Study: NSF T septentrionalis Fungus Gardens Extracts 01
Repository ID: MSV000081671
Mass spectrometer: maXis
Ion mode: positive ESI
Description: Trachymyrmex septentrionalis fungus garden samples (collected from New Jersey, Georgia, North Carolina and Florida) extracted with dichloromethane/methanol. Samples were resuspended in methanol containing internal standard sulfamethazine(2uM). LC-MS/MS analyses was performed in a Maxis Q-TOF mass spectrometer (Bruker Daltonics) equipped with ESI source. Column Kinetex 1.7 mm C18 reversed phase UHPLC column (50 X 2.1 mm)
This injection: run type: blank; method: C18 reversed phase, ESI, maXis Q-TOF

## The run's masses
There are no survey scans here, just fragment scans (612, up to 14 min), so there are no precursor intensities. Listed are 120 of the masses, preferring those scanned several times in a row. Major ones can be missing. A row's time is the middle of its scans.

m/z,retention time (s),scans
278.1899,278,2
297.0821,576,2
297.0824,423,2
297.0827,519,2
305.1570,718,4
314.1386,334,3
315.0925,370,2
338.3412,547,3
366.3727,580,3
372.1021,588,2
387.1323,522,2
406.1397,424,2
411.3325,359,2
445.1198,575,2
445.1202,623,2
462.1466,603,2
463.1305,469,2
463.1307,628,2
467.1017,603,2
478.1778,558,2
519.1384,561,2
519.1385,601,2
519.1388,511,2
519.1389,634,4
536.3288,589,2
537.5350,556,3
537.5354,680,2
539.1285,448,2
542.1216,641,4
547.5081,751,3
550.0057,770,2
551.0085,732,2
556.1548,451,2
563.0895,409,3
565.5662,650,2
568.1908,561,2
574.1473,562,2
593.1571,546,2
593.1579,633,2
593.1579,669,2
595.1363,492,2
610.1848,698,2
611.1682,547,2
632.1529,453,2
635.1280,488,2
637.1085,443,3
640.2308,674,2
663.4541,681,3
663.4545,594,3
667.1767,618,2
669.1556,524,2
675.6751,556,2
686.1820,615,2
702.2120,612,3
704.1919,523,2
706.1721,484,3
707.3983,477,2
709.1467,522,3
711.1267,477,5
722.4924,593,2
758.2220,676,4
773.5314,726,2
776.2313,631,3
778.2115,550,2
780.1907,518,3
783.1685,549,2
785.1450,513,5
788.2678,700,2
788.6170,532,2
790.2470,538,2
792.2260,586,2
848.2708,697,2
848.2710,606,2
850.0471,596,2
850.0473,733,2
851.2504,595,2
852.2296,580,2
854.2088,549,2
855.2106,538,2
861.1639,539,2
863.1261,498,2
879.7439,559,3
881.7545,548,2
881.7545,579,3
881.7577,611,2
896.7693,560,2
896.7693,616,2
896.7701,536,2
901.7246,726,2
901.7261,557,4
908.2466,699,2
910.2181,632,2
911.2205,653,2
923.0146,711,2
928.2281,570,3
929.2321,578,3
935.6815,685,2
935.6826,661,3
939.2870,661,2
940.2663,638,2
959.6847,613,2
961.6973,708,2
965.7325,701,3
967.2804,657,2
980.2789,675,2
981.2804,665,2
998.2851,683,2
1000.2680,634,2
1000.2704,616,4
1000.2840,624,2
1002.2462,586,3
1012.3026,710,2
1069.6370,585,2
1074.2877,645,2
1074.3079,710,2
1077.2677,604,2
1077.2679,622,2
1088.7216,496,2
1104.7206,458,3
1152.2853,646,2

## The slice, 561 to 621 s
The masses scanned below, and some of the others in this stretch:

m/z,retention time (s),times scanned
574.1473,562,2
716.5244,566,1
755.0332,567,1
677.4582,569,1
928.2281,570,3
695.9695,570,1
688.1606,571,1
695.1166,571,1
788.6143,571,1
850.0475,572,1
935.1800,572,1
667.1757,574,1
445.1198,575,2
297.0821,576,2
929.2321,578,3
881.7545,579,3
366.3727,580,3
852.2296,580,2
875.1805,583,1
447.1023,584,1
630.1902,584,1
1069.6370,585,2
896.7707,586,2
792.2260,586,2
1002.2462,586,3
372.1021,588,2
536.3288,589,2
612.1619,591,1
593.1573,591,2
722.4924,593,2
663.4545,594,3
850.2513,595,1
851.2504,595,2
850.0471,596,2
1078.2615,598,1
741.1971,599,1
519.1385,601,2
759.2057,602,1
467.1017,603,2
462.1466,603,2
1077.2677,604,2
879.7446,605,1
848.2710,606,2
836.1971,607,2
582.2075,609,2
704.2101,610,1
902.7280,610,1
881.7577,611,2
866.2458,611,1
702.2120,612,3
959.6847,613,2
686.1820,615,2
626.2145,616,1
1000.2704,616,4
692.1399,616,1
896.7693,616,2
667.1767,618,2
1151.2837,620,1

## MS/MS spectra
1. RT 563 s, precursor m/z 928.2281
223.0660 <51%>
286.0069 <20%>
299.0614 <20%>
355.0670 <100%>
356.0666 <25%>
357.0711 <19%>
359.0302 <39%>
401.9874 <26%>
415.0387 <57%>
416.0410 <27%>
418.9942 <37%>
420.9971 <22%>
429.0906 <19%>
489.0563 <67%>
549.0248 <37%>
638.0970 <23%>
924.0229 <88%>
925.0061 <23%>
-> Reads as siloxane background ion. A better scan would help confirm this. (p = 0.93)

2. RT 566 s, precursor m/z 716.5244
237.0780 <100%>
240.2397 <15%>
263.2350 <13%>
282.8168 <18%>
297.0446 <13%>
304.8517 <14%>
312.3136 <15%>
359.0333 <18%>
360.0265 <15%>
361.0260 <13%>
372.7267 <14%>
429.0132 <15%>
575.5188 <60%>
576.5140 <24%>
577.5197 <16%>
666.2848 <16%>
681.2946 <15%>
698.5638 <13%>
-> Ion formula C39H75NO8P+; adduct and structure open. A better scan would help confirm this.

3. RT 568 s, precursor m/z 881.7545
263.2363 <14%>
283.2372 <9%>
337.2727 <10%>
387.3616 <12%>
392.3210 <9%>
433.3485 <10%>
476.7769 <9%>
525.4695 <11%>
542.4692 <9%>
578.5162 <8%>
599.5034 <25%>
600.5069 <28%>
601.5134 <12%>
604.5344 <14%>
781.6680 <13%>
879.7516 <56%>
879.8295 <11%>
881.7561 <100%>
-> Ion formula C55H102NaO6+; adduct and structure open. Another ion of the same compound would help confirm this.

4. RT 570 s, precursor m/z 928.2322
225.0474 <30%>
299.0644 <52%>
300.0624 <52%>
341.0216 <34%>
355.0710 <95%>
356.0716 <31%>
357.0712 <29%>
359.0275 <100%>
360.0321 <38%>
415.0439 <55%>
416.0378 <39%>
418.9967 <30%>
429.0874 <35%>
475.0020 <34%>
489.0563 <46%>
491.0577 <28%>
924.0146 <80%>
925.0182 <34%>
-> Reads as siloxane background ion. (p = 0.95)

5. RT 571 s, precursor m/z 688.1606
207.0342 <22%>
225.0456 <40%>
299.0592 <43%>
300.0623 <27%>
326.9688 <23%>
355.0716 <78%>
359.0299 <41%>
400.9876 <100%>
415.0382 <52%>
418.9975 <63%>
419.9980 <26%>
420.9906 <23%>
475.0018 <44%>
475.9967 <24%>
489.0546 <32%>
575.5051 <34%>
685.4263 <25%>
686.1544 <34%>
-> Ranked ion formulas (unconfirmed): C30H30N3O16+ 0.28. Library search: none.

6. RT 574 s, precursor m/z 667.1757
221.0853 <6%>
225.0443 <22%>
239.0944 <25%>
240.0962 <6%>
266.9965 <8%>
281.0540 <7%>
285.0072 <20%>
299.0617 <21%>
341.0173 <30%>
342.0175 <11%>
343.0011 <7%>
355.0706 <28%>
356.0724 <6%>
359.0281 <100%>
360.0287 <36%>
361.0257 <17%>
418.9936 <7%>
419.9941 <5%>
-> Reads as siloxane background ion. (p = 0.95)

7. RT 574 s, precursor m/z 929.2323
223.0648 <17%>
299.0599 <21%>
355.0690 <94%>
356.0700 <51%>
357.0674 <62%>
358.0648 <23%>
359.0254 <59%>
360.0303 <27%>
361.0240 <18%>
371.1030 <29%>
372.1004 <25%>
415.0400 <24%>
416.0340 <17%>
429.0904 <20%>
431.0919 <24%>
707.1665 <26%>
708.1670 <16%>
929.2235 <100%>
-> Reads as siloxane background ion. (p = 0.95)

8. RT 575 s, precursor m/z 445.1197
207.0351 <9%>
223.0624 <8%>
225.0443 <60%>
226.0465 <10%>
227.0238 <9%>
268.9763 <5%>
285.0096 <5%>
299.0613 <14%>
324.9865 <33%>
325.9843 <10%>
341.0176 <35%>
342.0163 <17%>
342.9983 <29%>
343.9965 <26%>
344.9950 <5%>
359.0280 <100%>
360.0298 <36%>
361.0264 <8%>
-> Reads as siloxane background ion. (p = 0.95)

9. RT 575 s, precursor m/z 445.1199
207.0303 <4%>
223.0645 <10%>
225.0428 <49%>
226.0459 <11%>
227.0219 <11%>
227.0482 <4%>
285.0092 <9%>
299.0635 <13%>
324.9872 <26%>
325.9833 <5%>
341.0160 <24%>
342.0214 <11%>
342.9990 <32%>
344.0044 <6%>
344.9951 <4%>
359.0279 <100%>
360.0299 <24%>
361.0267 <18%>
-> Reads as siloxane background ion. (p = 0.95)

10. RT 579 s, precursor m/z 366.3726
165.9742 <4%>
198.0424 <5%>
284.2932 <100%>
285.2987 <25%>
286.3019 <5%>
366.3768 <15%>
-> Ion C24H48NO+, likely [M+H]+ of C24H47NO; structure open. A better scan would help confirm this. (p = 0.84).
Peak formulas, by exact mass: 366.3768 = precursor; 284.2932 = C18H38NO+
Chance of each structure for C24H47NO [M+H]+: N-cyclohexyloctadecanamide, CCCCCCCCCCCCCCCCCC(=O)NC1CCCCC1, p=23%; other, p=77%

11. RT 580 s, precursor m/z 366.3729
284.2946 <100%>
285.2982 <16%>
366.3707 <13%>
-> Tentatively N-cyclohexyloctadecanamide, CCCCCCCCCCCCCCCCCC(=O)NC1CCCCC1 or a related isomer (C24H47NO, [M+H]+). (p = 0.66).
Peak formulas, by exact mass: 366.3707 = precursor; 284.2946 = C18H38NO+

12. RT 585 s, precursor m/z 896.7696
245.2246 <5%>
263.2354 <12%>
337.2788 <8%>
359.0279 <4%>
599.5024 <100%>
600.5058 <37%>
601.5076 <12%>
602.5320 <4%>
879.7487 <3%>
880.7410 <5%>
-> triacylglycerol; TG 54:6; C57H98O6; [M+NH4]+.
Peak formulas, by exact mass: 880.7410 = C56H98NO6+; 602.5320 = C35H72NO6+; 599.5024 = C39H67O4+; 263.2354 = C18H31O+

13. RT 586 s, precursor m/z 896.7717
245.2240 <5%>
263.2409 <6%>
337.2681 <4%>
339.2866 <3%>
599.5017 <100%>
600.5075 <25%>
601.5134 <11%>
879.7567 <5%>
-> [M+NH4]+ of TG 54:6, C57H98O6 (rule-based lipid annotation).
Peak formulas, by exact mass: 599.5017 = C39H67O4+

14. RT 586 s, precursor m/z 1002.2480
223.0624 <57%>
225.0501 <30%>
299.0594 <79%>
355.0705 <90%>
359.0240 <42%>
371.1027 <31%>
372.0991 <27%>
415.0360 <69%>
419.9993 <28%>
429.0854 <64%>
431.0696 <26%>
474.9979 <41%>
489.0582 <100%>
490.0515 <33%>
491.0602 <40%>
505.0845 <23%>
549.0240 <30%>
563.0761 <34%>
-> Reads as siloxane background ion. (p = 0.95)

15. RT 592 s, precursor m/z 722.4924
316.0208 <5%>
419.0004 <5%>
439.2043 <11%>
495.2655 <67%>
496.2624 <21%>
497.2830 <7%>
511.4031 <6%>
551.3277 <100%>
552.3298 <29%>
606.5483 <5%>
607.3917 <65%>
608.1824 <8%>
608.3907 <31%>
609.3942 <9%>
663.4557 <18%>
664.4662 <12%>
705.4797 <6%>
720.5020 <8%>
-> Ranked ion formulas (unconfirmed): C51H64NO2+ 0.19. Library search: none.

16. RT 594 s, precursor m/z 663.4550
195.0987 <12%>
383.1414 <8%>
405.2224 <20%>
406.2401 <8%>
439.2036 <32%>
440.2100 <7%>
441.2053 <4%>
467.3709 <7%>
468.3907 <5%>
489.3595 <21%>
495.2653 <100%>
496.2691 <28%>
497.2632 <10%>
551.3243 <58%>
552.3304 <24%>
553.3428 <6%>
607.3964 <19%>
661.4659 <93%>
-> Ion C42H64O4P+, likely [M+H]+ of C42H63O4P; structure open.

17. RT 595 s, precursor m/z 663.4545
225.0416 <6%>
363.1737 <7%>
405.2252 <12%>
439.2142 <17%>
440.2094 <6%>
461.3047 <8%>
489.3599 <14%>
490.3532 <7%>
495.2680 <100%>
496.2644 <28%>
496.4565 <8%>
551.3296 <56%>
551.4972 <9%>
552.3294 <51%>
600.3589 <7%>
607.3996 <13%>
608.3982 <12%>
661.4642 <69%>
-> Ion formula C42H64O4P+; adduct and structure open.

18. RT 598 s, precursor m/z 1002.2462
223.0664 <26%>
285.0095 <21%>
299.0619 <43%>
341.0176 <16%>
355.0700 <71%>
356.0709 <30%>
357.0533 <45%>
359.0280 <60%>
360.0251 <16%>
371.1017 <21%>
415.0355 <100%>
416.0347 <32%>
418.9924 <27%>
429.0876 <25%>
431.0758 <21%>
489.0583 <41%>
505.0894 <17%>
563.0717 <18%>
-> Reads as siloxane background ion. (p = 0.95)

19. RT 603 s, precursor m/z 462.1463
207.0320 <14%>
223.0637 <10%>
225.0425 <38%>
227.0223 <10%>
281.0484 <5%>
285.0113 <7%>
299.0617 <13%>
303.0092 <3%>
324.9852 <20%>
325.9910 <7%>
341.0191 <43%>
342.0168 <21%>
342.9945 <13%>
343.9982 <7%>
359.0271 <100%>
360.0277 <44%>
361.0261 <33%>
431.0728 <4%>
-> Reads as siloxane background ion. (p = 0.95)

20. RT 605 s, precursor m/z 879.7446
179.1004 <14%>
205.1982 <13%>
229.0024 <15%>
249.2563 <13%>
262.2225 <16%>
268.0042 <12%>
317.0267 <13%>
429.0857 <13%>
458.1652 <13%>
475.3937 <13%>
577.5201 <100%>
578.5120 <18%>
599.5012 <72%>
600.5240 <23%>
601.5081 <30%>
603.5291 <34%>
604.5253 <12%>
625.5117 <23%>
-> Tentative composition C57H99O6+.

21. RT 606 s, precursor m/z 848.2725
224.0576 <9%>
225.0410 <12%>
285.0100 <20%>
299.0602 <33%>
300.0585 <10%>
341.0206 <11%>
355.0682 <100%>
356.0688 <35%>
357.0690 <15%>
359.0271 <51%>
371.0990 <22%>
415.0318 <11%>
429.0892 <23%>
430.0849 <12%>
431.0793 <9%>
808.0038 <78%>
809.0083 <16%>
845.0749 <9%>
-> Reads as siloxane background ion. (p = 0.95)

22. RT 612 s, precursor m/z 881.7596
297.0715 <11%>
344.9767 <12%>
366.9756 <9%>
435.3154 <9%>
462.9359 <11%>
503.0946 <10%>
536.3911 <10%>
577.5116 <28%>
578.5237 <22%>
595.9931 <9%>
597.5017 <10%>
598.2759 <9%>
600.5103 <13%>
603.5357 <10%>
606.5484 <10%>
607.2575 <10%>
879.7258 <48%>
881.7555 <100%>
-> Tentative composition C57H101O6+. The call may need more than this one scan.

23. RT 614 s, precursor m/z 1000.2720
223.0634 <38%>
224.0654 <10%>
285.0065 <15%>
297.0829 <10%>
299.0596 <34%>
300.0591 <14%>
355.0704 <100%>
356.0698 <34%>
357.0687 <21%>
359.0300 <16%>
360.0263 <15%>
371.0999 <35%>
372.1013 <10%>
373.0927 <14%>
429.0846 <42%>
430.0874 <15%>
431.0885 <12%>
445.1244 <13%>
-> Reads as siloxane background ion. (p = 0.95)

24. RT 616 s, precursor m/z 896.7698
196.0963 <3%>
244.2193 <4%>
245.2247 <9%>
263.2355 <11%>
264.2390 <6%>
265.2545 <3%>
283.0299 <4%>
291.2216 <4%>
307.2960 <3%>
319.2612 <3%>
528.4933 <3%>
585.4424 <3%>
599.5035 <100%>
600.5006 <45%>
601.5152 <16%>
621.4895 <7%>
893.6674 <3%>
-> Ion formula C57H102NO6+; adduct and structure open. (p = 1.00).
Peak formulas, by exact mass: 600.5006 = C38H66NO4+; 599.5035 = C39H67O4+; 263.2355 = C18H31O+

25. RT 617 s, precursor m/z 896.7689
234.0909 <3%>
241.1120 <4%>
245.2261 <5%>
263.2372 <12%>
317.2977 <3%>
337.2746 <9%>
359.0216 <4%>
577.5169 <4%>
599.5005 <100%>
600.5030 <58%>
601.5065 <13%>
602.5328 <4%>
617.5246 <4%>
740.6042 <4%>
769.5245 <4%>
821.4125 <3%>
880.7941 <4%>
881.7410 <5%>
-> Level 3: TG 54:6 | C57H98O6 | [M+NH4]+.
Peak formulas, by exact mass: 602.5328 = C35H72NO6+; 599.5005 = C39H67O4+; 337.2746 = C21H37O3+; 263.2372 = C18H31O+; 245.2261 = C18H29+

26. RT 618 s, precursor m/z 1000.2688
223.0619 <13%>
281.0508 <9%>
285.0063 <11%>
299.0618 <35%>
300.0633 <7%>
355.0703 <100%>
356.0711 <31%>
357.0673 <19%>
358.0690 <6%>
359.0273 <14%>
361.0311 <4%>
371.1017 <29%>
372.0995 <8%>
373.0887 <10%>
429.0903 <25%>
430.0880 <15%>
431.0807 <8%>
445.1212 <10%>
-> Reads as siloxane background ion. (p = 0.95)

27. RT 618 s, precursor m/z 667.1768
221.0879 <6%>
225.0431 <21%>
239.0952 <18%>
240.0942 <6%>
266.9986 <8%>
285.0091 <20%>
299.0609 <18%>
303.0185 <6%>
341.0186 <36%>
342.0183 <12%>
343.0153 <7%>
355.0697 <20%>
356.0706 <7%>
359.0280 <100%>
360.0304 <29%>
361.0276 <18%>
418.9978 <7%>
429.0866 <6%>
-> Reads as siloxane background ion. (p = 0.95)

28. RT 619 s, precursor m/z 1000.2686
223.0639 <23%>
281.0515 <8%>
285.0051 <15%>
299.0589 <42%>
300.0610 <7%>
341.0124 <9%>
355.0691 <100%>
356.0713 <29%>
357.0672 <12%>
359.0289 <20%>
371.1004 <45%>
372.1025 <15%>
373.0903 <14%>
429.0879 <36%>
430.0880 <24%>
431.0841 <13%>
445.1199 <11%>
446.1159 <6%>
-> Reads as siloxane background ion. (p = 0.95)

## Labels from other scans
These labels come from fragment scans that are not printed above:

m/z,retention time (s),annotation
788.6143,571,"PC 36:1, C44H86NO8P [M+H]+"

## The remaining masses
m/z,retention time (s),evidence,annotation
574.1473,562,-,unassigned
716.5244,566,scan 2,probably C39H75NO8P+
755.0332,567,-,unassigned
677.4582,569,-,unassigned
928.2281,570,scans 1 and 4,probably a siloxane background ion
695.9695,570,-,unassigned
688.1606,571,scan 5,unassigned
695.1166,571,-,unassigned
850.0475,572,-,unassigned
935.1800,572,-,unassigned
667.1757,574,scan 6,probably a siloxane background ion
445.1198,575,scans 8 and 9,probably a siloxane background ion
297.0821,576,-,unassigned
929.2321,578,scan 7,probably a siloxane background ion
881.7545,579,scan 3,probably C55H102NaO6+
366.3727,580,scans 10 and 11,"tentatively N-cyclohexyloctadecanamide or an isomer, C24H47NO [M+H]+, usually a lab contaminant"
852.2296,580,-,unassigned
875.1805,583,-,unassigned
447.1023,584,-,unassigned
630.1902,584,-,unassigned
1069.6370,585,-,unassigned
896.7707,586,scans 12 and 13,"TG 54:6, C57H98O6 [M+NH4]+"
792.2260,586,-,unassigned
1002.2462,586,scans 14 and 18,probably a siloxane background ion
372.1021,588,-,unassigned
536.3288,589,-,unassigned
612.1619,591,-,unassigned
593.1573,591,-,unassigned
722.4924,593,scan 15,unassigned
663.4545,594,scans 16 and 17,probably C42H63O4P [M+H]+
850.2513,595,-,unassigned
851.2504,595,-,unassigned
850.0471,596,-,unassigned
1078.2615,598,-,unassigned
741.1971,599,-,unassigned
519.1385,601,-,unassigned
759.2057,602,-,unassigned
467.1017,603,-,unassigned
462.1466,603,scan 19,probably a siloxane background ion
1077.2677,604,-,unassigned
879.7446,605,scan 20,tentatively C57H99O6+
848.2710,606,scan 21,probably a siloxane background ion
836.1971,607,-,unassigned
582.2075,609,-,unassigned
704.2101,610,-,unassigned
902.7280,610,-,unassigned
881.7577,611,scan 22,tentatively C57H101O6+
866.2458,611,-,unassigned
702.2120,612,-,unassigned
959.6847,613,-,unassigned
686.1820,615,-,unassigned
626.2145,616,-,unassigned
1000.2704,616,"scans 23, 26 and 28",probably a siloxane background ion
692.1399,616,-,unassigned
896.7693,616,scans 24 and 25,"TG 54:6, C57H98O6 [M+NH4]+"
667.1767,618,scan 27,probably a siloxane background ion
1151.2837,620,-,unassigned